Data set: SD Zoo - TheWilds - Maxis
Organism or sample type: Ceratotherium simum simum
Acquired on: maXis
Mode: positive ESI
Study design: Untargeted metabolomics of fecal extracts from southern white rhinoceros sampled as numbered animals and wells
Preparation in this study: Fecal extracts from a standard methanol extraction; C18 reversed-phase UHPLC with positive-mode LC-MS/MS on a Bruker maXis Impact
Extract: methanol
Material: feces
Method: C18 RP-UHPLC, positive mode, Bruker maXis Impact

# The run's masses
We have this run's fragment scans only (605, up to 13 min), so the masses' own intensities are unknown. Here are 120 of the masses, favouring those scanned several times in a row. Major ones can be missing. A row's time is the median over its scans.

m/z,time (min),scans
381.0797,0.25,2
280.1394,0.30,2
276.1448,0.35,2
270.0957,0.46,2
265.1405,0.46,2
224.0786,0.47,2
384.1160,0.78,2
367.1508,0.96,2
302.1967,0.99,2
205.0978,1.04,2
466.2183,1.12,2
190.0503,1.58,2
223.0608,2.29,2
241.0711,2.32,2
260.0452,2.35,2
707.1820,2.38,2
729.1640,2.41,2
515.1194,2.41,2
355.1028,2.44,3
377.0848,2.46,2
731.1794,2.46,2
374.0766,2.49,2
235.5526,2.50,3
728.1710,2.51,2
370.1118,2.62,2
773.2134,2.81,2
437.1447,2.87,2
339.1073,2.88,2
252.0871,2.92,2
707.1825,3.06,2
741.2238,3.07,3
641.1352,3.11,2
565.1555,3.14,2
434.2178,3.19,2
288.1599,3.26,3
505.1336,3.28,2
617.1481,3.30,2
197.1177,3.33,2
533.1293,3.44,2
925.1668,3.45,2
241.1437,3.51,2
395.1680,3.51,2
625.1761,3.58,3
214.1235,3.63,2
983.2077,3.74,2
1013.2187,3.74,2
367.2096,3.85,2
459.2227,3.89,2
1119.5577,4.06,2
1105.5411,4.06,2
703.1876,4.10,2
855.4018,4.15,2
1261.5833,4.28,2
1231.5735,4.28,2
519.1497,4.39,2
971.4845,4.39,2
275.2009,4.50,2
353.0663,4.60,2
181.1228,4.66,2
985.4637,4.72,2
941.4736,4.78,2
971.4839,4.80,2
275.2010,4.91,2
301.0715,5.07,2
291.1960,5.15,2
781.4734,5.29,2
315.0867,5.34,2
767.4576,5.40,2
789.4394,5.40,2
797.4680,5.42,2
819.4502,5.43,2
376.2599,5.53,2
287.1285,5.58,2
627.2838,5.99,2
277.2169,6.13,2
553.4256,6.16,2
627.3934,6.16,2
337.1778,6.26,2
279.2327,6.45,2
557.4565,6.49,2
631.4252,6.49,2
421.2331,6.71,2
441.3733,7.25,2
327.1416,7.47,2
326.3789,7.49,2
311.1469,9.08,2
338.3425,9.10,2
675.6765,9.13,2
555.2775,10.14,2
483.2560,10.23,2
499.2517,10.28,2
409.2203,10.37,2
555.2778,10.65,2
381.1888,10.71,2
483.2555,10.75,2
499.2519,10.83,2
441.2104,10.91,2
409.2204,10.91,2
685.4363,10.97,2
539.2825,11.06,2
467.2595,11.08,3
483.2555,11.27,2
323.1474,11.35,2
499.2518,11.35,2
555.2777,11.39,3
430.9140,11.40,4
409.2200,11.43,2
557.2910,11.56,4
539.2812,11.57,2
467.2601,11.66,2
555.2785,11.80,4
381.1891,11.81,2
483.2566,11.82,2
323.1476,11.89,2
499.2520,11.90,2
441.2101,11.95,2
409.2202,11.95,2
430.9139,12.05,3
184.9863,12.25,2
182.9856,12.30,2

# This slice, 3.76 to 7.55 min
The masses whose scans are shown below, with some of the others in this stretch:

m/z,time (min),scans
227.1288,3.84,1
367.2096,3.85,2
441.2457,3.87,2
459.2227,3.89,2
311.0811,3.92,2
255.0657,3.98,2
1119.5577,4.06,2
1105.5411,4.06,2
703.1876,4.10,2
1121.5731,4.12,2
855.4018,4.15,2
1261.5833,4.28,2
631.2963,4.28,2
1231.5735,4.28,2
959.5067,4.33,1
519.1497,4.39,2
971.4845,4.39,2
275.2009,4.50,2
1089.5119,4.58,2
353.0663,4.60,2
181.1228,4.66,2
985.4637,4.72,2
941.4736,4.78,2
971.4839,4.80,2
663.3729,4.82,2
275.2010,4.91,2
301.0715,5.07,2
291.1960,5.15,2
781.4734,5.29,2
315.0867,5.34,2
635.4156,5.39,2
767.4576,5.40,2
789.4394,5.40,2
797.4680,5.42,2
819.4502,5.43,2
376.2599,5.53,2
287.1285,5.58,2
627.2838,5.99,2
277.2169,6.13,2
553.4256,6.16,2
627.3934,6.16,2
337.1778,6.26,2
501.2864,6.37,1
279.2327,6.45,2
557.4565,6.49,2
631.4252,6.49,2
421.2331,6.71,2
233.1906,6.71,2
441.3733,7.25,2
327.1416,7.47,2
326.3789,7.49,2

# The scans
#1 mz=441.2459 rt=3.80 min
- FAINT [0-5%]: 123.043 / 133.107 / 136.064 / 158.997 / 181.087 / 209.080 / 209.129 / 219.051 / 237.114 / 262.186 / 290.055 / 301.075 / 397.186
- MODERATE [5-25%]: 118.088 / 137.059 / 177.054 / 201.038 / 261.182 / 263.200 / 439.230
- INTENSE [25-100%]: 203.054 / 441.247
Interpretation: Ion formula probably C21H38NaO8+.
Annotated peaks: 441.247 C21H38NaO8+ precursor | 397.186 C18H30NaO8+ loss of C3H8 | 263.200 C15H28NaO2+ loss of C6H10O6 | 237.114 C13H17O4+ | 219.051 C8H11O7+ | 209.080 C9H14NaO4+ | 203.054 C6H12NaO6+ | 201.038 C6H10NaO6+ | 181.087 C10H13O3+ | 177.054 C8H10NaO3+ | 123.043 C5H8NaO2+

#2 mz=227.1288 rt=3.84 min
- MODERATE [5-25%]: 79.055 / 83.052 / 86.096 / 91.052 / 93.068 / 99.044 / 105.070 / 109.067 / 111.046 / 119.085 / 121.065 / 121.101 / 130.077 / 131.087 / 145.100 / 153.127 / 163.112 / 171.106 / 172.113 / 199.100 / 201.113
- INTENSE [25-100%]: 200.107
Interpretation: Ion formula probably C12H19O4+. This spectrum alone may not be enough to confirm it. Much of the strong signal is not assigned to this ion.

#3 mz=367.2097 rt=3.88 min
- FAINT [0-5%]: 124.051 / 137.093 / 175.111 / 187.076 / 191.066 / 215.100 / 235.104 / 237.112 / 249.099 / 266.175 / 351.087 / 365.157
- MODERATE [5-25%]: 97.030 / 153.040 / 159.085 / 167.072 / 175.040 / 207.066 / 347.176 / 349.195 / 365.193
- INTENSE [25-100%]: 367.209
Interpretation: Ion formula probably C18H32NaO6+. A better scan would help confirm this.

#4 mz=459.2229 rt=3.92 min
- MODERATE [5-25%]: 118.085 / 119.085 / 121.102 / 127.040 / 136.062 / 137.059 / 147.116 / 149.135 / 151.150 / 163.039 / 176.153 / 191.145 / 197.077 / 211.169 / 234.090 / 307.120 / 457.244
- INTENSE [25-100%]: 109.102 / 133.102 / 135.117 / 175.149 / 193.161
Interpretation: C22H35O10+; most likely C22H34O10 as [M+H]+. No structure assigned. A better scan would help confirm this.
Candidates for C22H34O10 [M+H]+, with the chance of each: 0.19 CC1=CC(=O)CC(C)(C)C1CCC(C)OC1OC(COC(=O)CC(=O)O)C(O)C(O)C1O | 0.81 something else
Annotated peaks: 234.090 C13H14O4+• | 211.169 C13H23O2+ | 175.149 C13H19+ | 151.150 C11H19+ | 135.117 C10H15+ | 133.102 C10H13+ | 127.040 C6H7O3+ | 121.102 C9H13+ | 109.102 C8H13+

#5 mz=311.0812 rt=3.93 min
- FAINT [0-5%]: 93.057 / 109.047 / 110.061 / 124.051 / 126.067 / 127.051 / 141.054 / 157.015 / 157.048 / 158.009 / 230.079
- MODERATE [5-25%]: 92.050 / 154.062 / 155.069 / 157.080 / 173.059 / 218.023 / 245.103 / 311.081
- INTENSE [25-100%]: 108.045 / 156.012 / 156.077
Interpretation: [M+H]+ of C12H14N4O4S, probably Sulfadimethoxine, COc1cc(NS(=O)(=O)c2ccc(N)cc2)nc(OC)n1. Class: Benzene and substituted derivatives.
Candidates for C12H14N4O4S [M+H]+, with the chance of each: 0.79 Sulfadimethoxine, COc1cc(NS(=O)(=O)c2ccc(N)cc2)nc(OC)n1 | 0.09 sulphamoprine, COc1cc(OC)nc(NS(=O)(=O)c2ccc(N)cc2)n1 | 0.05 Sulfadoxine, COc1ncnc(NS(=O)(=O)c2ccc(N)cc2)c1OC | 0.07 something else
Annotated peaks: 311.081 C12H15N4O4S+ precursor | 218.023 C6H8N3O4S+ (*S(=O)(=O)Nc1cc(OC)nc(OC)n1) | 156.077 C6H10N3O2+ (*Nc1cc(OC)nc(OC)n1) | 156.012 C6H6NO2S+ (*S(=O)(=O)c1ccc(N)cc1) | 154.062 C6H8N3O2+ (*Nc1cc(OC)nc(OC)n1) | 108.045 C6H6NO+ | 92.050 C6H6N+ (*c1ccc(N)cc1)

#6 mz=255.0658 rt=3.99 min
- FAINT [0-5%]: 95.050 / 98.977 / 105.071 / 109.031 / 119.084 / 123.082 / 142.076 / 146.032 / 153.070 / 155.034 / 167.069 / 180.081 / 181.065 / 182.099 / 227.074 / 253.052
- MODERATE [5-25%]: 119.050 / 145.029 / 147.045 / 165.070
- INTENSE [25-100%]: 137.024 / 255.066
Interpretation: C15H11O4+; most likely C15H10O4 as [M+H]+. No structure assigned. Class: Flavonoids.
Candidates for C15H10O4 [M+H]+, with the chance of each: 0.11 6,4'-Dihydroxyflavone, O=c1cc(-c2ccc(O)cc2)oc2ccc(O)cc12 | 0.09 7,4'-Dihydroxyflavone, O=c1cc(-c2ccc(O)cc2)oc2cc(O)ccc12 | 0.80 something else
Annotated peaks: 255.066 C15H11O4+ precursor | 181.065 C13H9O+ loss of C2H2O3 | 165.070 C13H9+ loss of C2H2O4 | 155.034 C7H7O4+ loss of C8H4 | 153.070 C12H9+ loss of C3H2O4 | 147.045 C9H7O2+ loss of C6H4O2 | 145.029 C9H5O2+ loss of C6H6O2 | 137.024 C7H5O3+ loss of C8H6O | 119.050 C8H7O+ loss of C7H4O3

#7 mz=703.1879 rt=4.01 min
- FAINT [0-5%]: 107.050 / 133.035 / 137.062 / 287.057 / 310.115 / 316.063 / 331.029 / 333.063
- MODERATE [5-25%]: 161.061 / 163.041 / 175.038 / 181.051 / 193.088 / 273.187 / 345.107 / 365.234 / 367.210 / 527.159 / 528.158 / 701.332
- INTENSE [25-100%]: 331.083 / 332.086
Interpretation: Ion formula probably C33H35O17+.
Annotated peaks: 527.159 C27H27O11+ loss of C6H8O6 | 367.210 C27H27O+ | 333.063 C16H13O8+ | 331.083 C17H15O7+ | 287.057 C15H11O6+ | 273.187 C18H25O2+ | 193.088 C11H13O3+ | 181.051 C9H9O4+ | 161.061 C10H9O2+ | 107.050 C7H7O+

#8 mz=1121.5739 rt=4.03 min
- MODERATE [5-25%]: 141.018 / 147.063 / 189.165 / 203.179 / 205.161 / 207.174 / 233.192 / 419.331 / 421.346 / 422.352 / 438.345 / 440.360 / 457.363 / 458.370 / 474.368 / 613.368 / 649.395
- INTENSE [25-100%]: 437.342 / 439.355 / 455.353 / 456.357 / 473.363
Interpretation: C54H89O24+; most likely C54H88O24 as [M+H]+. No structure assigned. Class: Prenol lipids.
Annotated peaks: 649.395 C36H57O10+ | 473.363 C30H49O4+ | 455.353 C30H47O3+ | 437.342 C30H45O2+ | 419.331 C30H43O+ | 233.192 C16H25O+ | 207.174 C14H23O+ | 205.161 C14H21O+ | 189.165 C14H21+ | 141.018 C6H5O4+

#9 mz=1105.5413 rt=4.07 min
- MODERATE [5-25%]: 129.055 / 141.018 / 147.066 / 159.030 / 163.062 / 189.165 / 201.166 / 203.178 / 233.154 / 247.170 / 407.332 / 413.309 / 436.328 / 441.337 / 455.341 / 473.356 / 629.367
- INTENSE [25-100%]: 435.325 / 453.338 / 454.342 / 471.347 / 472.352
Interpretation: Tentatively CC1OC(OC2C(OC3C(OC4CCC5(C)C(CCC6(C)C5CC=C5C7CC(C)(C(=O)OC8OC(CO)C(O)C(O)C8O)CC(O)C7(C)CCC56C)C4(C)CO)OC(C(=O)O)C(O)C3O)OCC(O)C2O)C(O)C(O)C1O or a related isomer (C53H84O24, [M+H]+).
Annotated peaks: 471.347 C30H47O4+ | 453.338 C30H45O3+ | 441.337 C29H45O3+ | 413.309 C27H41O3+ | 407.332 C29H43O+ | 247.170 C16H23O2+ | 201.166 C15H21+ | 189.165 C14H21+ | 163.062 C6H11O5+ | 159.030 C6H7O5+ | 147.066 C6H11O4+ | 141.018 C6H5O4+ | 129.055 C6H9O3+

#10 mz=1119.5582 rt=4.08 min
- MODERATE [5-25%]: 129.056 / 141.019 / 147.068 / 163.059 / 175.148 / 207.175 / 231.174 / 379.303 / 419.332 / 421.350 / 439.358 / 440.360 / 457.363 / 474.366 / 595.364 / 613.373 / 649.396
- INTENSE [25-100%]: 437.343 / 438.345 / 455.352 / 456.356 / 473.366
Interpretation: C54H87O24+; most likely C54H86O24 as [M+H]+. No structure assigned. Class: Prenol lipids.
Candidates for C54H86O24 [M+H]+, with the chance of each: 0.18 CC1OC(OC2C(OC3C(OC4CCC5(C)C(CCC6(C)C5CC=C5C7CC(C)(COC8OC(CO)C(O)C(O)C8O)CC(=O)C7(C)CCC56C)C4(C)CO)OC(C(=O)O)C(O)C3O)OC(CO)C(O)C2O)C(O)C(O)C1O | 0.82 something else
Annotated peaks: 649.396 C36H57O10+ | 473.366 C30H49O4+ | 455.352 C30H47O3+ | 439.358 C30H47O2+ | 437.343 C30H45O2+ | 421.350 C30H45O+ | 419.332 C30H43O+ | 379.303 C27H39O+ | 207.175 C14H23O+ | 141.019 C6H5O4+ | 129.056 C6H9O3+

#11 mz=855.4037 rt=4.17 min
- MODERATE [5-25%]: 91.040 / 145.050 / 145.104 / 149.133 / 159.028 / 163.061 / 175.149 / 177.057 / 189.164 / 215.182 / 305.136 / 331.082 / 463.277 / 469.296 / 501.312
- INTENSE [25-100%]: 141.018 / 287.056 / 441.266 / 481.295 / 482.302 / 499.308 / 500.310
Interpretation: Ion formula probably C42H63O18+.
Annotated peaks: 499.308 C30H43O6+ | 481.295 C30H41O5+ | 469.296 C29H41O5+ | 441.266 C27H37O5+ | 331.082 C17H15O7+ | 287.056 C15H11O6+ | 175.149 C13H19+ | 163.061 C6H11O5+ | 149.133 C11H17+ | 145.050 C6H9O4+ | 141.018 C6H5O4+ | 91.040 C3H7O3+

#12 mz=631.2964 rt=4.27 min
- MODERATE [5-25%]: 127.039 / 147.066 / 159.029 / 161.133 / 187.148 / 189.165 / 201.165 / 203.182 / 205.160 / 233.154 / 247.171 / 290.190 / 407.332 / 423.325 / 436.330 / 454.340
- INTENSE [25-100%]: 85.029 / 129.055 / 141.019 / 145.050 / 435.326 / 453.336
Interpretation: Fragments with one fitting formula: 161.133 C12H17+, 141.019 C6H5O4+, 85.029 C4H5O2+.

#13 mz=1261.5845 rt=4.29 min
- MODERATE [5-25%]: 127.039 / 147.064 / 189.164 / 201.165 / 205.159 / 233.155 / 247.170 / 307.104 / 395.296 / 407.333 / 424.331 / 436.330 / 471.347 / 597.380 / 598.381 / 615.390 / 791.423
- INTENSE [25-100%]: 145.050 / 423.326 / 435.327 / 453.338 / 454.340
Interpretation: Tentatively Ladyginoside D, CC1(C)CCC2(C(=O)OC3OC(COC4OC(CO)C(OC5OC(CO)C(O)C(O)C5O)C(O)C4O)C(O)C(O)C3O)CCC3(C)C(=CCC4C5(C)CCC(OC6OC(C(=O)O)C(OC7OC(CO)C(O)C(O)C7O)C(O)C6O)C(C)(CO)C5CCC43C)C2C1 or a related isomer (C60H96O30, [M+H-2H2O]+).
Annotated peaks: 791.423 C42H63O14+ | 453.338 C30H45O3+ | 435.327 C30H43O2+ | 423.326 C29H43O2+ | 407.333 C29H43O+ | 395.296 C27H39O2+ | 307.104 C12H19O9+ | 247.170 C16H23O2+ | 233.155 C15H21O2+ | 205.159 C14H21O+ | 201.165 C15H21+ | 189.164 C14H21+ | 145.050 C6H9O4+ | 127.039 C6H7O3+

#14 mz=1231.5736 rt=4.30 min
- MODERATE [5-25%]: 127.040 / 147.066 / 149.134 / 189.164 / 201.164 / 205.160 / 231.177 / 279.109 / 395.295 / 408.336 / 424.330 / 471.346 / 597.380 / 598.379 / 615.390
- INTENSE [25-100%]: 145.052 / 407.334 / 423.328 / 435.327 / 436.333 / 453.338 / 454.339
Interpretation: Fragments with one fitting formula: 149.134 C11H17+, 127.040 C6H7O3+.

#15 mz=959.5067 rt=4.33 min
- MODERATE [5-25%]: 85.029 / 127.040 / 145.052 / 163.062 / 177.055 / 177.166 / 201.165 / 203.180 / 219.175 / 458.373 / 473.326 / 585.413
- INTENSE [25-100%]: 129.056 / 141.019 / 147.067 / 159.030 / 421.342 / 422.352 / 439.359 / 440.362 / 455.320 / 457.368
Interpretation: Fragments with one fitting formula: 141.019 C6H5O4+, 127.040 C6H7O3+, 85.029 C4H5O2+.

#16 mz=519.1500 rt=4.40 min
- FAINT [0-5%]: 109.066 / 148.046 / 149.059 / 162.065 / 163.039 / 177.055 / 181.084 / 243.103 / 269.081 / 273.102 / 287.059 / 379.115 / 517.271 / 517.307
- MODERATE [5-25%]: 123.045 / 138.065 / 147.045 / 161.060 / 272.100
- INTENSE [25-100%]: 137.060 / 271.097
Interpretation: Tentatively 6'-Malonyl-3-Glu Medicarpin (NMR), COc1ccc2c(c1)OC1c3ccc(OC4OC(COC(=O)CC(=O)O)C(O)C(O)C4O)cc3OCC21 or a related isomer (C25H26O12, [M+H]+). Class: Isoflavonoids.
Annotated peaks: 271.097 C16H15O4+ | 161.060 C10H9O2+ | 147.045 C9H7O2+ | 137.060 C8H9O2+ | 123.045 C7H7O2+

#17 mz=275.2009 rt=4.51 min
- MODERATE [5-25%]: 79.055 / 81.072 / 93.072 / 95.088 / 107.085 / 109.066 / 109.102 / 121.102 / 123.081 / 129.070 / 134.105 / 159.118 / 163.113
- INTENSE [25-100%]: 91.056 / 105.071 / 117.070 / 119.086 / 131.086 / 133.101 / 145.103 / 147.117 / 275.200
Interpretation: Ion formula C18H27O2+; adduct and structure open. Class: Fatty Acyls.
Annotated peaks: 275.200 C18H27O2+ precursor | 163.113 C11H15O+ loss of C7H12O | 159.118 C12H15+ loss of C6H12O2 | 147.117 C11H15+ loss of C7H12O2 | 133.101 C10H13+ loss of C8H14O2 | 131.086 C10H11+ loss of C8H16O2 | 129.070 C10H9+ loss of C8H18O2 | 123.081 C8H11O+ loss of C10H16O | 121.102 C9H13+ loss of C9H14O2 | 119.086 C9H11+ loss of C9H16O2 | 117.070 C9H9+ loss of C9H18O2 | 109.102 C8H13+ loss of C10H14O2 | 109.066 C7H9O+ loss of C11H18O | 105.071 C8H9+ loss of C10H18O2 | 91.056 C7H7+ loss of C11H20O2 | 79.055 C6H7+ loss of C12H20O2

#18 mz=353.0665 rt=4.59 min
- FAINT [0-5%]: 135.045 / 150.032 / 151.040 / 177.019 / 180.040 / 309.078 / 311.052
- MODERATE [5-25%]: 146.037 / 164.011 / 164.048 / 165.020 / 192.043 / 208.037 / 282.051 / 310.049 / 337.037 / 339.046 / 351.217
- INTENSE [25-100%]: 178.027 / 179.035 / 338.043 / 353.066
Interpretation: Daphnoretin, C19H12O7, [M+H]+, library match (level 2). SMILES COc1cc2cc(Oc3ccc4ccc(=O)oc4c3)c(=O)oc2cc1O.
Annotated peaks: 353.066 C19H13O7+ precursor | 338.043 C18H10O7+• | 310.049 C17H10O6+• | 309.078 C18H13O5+ loss of CO2 | 208.037 C10H8O5+• | 192.043 C10H8O4+• | 179.035 C9H7O4+ loss of C10H6O3 | 178.027 C9H6O4+• | 177.019 C9H5O4+ loss of C10H8O3 | 165.020 C8H5O4+ loss of C11H8O3 | 164.048 C9H8O3+• | 151.040 C8H7O3+ | 146.037 C9H6O2+• | 135.045 C8H7O2+

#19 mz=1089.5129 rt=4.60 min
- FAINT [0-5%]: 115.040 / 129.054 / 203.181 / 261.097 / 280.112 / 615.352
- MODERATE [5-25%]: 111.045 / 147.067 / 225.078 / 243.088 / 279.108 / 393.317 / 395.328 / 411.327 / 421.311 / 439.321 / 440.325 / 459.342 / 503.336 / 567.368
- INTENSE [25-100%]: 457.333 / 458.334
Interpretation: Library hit: 3-GluA-28-Xyl(1-4)Rha(1-2)Ara Medicagenic acid (NMR); C52H80O24; [M+H]+; C1(C)(C)CCC2(C(=O)OC3OCC(O)C(O)C3OC3OC(C)C(OC4OCC(O)C(O)C4O)C(O)C3O)CCC3(C)C(=CCC4C5(C)CC(O)C(OC6OC(C(=O)O)C(O)C(O)C6O)C(C)(C(=O)O)C5CCC43C)C2C1. No standard was run, so an isomer is possible.
Annotated peaks: 457.333 C29H45O4+ | 439.321 C29H43O3+ | 421.311 C29H41O2+ | 411.327 C28H43O2+ | 393.317 C28H41O+ | 279.108 C11H19O8+ | 243.088 C11H15O6+ | 225.078 C11H13O5+ | 203.181 C15H23+ | 129.054 C6H9O3+ | 115.040 C5H7O3+ | 111.045 C6H7O2+

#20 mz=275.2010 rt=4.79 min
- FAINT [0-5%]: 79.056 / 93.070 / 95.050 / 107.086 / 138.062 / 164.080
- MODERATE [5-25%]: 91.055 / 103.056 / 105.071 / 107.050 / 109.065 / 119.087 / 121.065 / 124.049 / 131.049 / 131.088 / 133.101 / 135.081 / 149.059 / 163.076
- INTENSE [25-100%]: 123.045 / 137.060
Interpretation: Ion formula C18H27O2+; adduct and structure open.
Annotated peaks: 163.076 C10H11O2+ loss of C8H16 | 137.060 C8H9O2+ loss of C10H18 | 135.081 C9H11O+ loss of C9H16O | 123.045 C7H7O2+ loss of C11H20 | 121.065 C8H9O+ loss of C10H18O | 119.087 C9H11+ loss of C9H16O2 | 109.065 C7H9O+ loss of C11H18O | 107.086 C8H11+ loss of C10H16O2 | 107.050 C7H7O+ loss of C11H20O | 105.071 C8H9+ loss of C10H18O2 | 95.050 C6H7O+ loss of C12H20O | 93.070 C7H9+ loss of C11H18O2 | 91.055 C7H7+ loss of C11H20O2 | 79.056 C6H7+ loss of C12H20O2

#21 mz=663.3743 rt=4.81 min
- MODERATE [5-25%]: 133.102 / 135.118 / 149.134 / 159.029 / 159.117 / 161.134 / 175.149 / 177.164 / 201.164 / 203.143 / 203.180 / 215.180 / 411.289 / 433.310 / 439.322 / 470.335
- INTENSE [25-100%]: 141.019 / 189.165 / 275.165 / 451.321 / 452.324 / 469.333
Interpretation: C36H55O11+; most likely C36H54O11 as [M+H]+. No structure assigned.
Candidates for C36H54O11 [M+H]+, with the chance of each: 0.11 CC1(C(=O)O)CC(=O)C2(C)CCC3(C)C(=CCC4C5(C)CCC(OC6OC(C(=O)O)C(O)C(O)C6O)C(C)(CO)C5CCC43C)C2C1 | 0.89 something else
Annotated peaks: 469.333 C30H45O4+ loss of C6H10O7 | 451.321 C30H43O3+ | 439.322 C29H43O3+ | 275.165 C17H23O3+ | 215.180 C16H23+ | 203.180 C15H23+ | 203.143 C14H19O+ | 201.164 C15H21+ | 189.165 C14H21+ | 175.149 C13H19+ | 161.134 C12H17+ | 159.117 C12H15+ | 159.029 C6H7O5+ | 149.134 C11H17+ | 141.019 C6H5O4+ | 135.118 C10H15+ | 133.102 C10H13+

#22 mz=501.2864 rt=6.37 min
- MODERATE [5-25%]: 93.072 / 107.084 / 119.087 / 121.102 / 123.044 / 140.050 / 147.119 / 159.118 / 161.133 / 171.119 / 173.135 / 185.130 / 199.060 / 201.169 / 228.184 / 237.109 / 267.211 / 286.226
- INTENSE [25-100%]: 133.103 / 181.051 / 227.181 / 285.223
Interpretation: Ion formula probably C29H41O7+.
Annotated peaks: 285.223 C20H29O+ | 267.211 C20H27+ | 227.181 C17H23+ | 181.051 C9H9O4+ | 161.133 C12H17+ | 159.118 C12H15+ | 133.103 C10H13+ | 123.044 C7H7O2+ | 121.102 C9H13+ | 119.087 C9H11+

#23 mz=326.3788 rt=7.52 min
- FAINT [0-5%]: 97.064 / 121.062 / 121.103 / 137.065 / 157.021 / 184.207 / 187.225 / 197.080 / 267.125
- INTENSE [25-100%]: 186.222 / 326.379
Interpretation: Tentatively Didecyl-dimethylammonium, CCCCCCCCCC[N+](C)(C)CCCCCCCCCC or a related isomer (C22H48N, [M]+). Class: Organonitrogen compounds. A better scan would help confirm this.
Annotated peaks: 326.379 C22H48N+ precursor | 186.222 C12H28N+ loss of C10H20 | 184.207 C12H26N+ loss of C10H22

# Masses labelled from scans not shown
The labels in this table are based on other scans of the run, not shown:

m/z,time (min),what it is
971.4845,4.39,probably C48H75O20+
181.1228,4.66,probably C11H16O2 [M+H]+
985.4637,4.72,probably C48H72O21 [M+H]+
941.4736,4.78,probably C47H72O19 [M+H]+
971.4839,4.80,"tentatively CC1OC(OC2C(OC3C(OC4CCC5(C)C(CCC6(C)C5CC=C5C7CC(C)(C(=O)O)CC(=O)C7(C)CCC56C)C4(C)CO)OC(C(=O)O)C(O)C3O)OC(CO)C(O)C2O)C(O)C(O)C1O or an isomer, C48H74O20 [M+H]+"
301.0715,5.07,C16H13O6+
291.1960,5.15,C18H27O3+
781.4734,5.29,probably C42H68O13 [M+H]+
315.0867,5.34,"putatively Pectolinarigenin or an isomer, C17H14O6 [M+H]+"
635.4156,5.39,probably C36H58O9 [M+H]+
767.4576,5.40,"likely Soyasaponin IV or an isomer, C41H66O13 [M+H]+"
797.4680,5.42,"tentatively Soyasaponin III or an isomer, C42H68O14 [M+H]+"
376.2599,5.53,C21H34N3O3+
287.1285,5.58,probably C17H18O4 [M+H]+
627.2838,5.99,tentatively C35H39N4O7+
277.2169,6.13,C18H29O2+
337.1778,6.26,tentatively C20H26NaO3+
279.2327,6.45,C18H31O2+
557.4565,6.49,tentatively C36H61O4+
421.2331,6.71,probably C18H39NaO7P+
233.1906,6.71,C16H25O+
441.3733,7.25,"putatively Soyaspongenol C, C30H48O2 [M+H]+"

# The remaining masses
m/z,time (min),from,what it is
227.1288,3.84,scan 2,tentatively C12H19O4+ (the spectrum may be mixed)
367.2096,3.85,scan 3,tentatively C18H32NaO6+
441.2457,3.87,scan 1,tentatively C21H38NaO8+
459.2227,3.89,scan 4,probably C22H34O10 [M+H]+
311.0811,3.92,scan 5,"likely Sulfadimethoxine, C12H14N4O4S [M+H]+, often an added standard"
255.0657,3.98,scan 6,probably C15H10O4 [M+H]+
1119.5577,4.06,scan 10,probably C54H86O24 [M+H]+
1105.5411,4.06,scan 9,"tentatively CC1OC(OC2C(OC3C(OC4CCC5(C)C(CCC6(C)C5CC=C5C7CC(C)(C(=O)OC8OC(CO)C(O)C(O)C8O)CC(O)C7(C)CCC56C)C4(C)CO)OC(C(=O)O)C(O)C3O)OCC(O)C2O)C(O)C(O)C1O or an isomer, C53H84O24 [M+H]+"
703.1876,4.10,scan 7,tentatively C33H35O17+
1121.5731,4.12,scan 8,probably C54H88O24 [M+H]+
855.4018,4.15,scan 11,tentatively C42H63O18+
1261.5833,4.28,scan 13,"tentatively Ladyginoside D or an isomer, C60H96O30 [M+H-2H2O]+"
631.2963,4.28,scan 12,not assigned
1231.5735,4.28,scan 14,not assigned
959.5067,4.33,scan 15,not assigned
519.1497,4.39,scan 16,"tentatively 6'-Malonyl-3-Glu Medicarpin (NMR) or an isomer, C25H26O12 [M+H]+"
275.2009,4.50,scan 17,C18H27O2+
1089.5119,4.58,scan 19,"putatively 3-GluA-28-Xyl(1-4)Rha(1-2)Ara Medicagenic acid (NMR) or an isomer, C52H80O24 [M+H]+"
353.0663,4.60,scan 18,"putatively Daphnoretin, C19H12O7 [M+H]+"
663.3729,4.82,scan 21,probably C36H54O11 [M+H]+
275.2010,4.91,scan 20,C18H27O2+
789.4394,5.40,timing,probably [M+Na]+ of the molecule that gives 767.4576 (likely Soyasaponin IV or an isomer)
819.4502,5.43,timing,probably [M+Na]+ of the molecule that gives 797.4680 (tentatively Soyasaponin III or an isomer)
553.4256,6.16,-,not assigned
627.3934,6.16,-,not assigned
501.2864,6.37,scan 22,tentatively C29H41O7+
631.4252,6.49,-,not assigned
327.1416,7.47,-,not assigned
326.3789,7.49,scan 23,"tentatively Didecyl-dimethylammonium or an isomer, C22H48N [M]+, usually a lab contaminant"

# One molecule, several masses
- At 5.40 min, 2 masses probably come from one molecule, likely Soyasaponin IV or an isomer (C41H66O13): 767.4576 [M+H]+ and 789.4394 [M+Na]+.
- At 5.42 min, 2 masses probably come from one molecule, tentatively Soyasaponin III or an isomer (C42H68O14): 797.4680 [M+H]+ and 819.4502 [M+Na]+.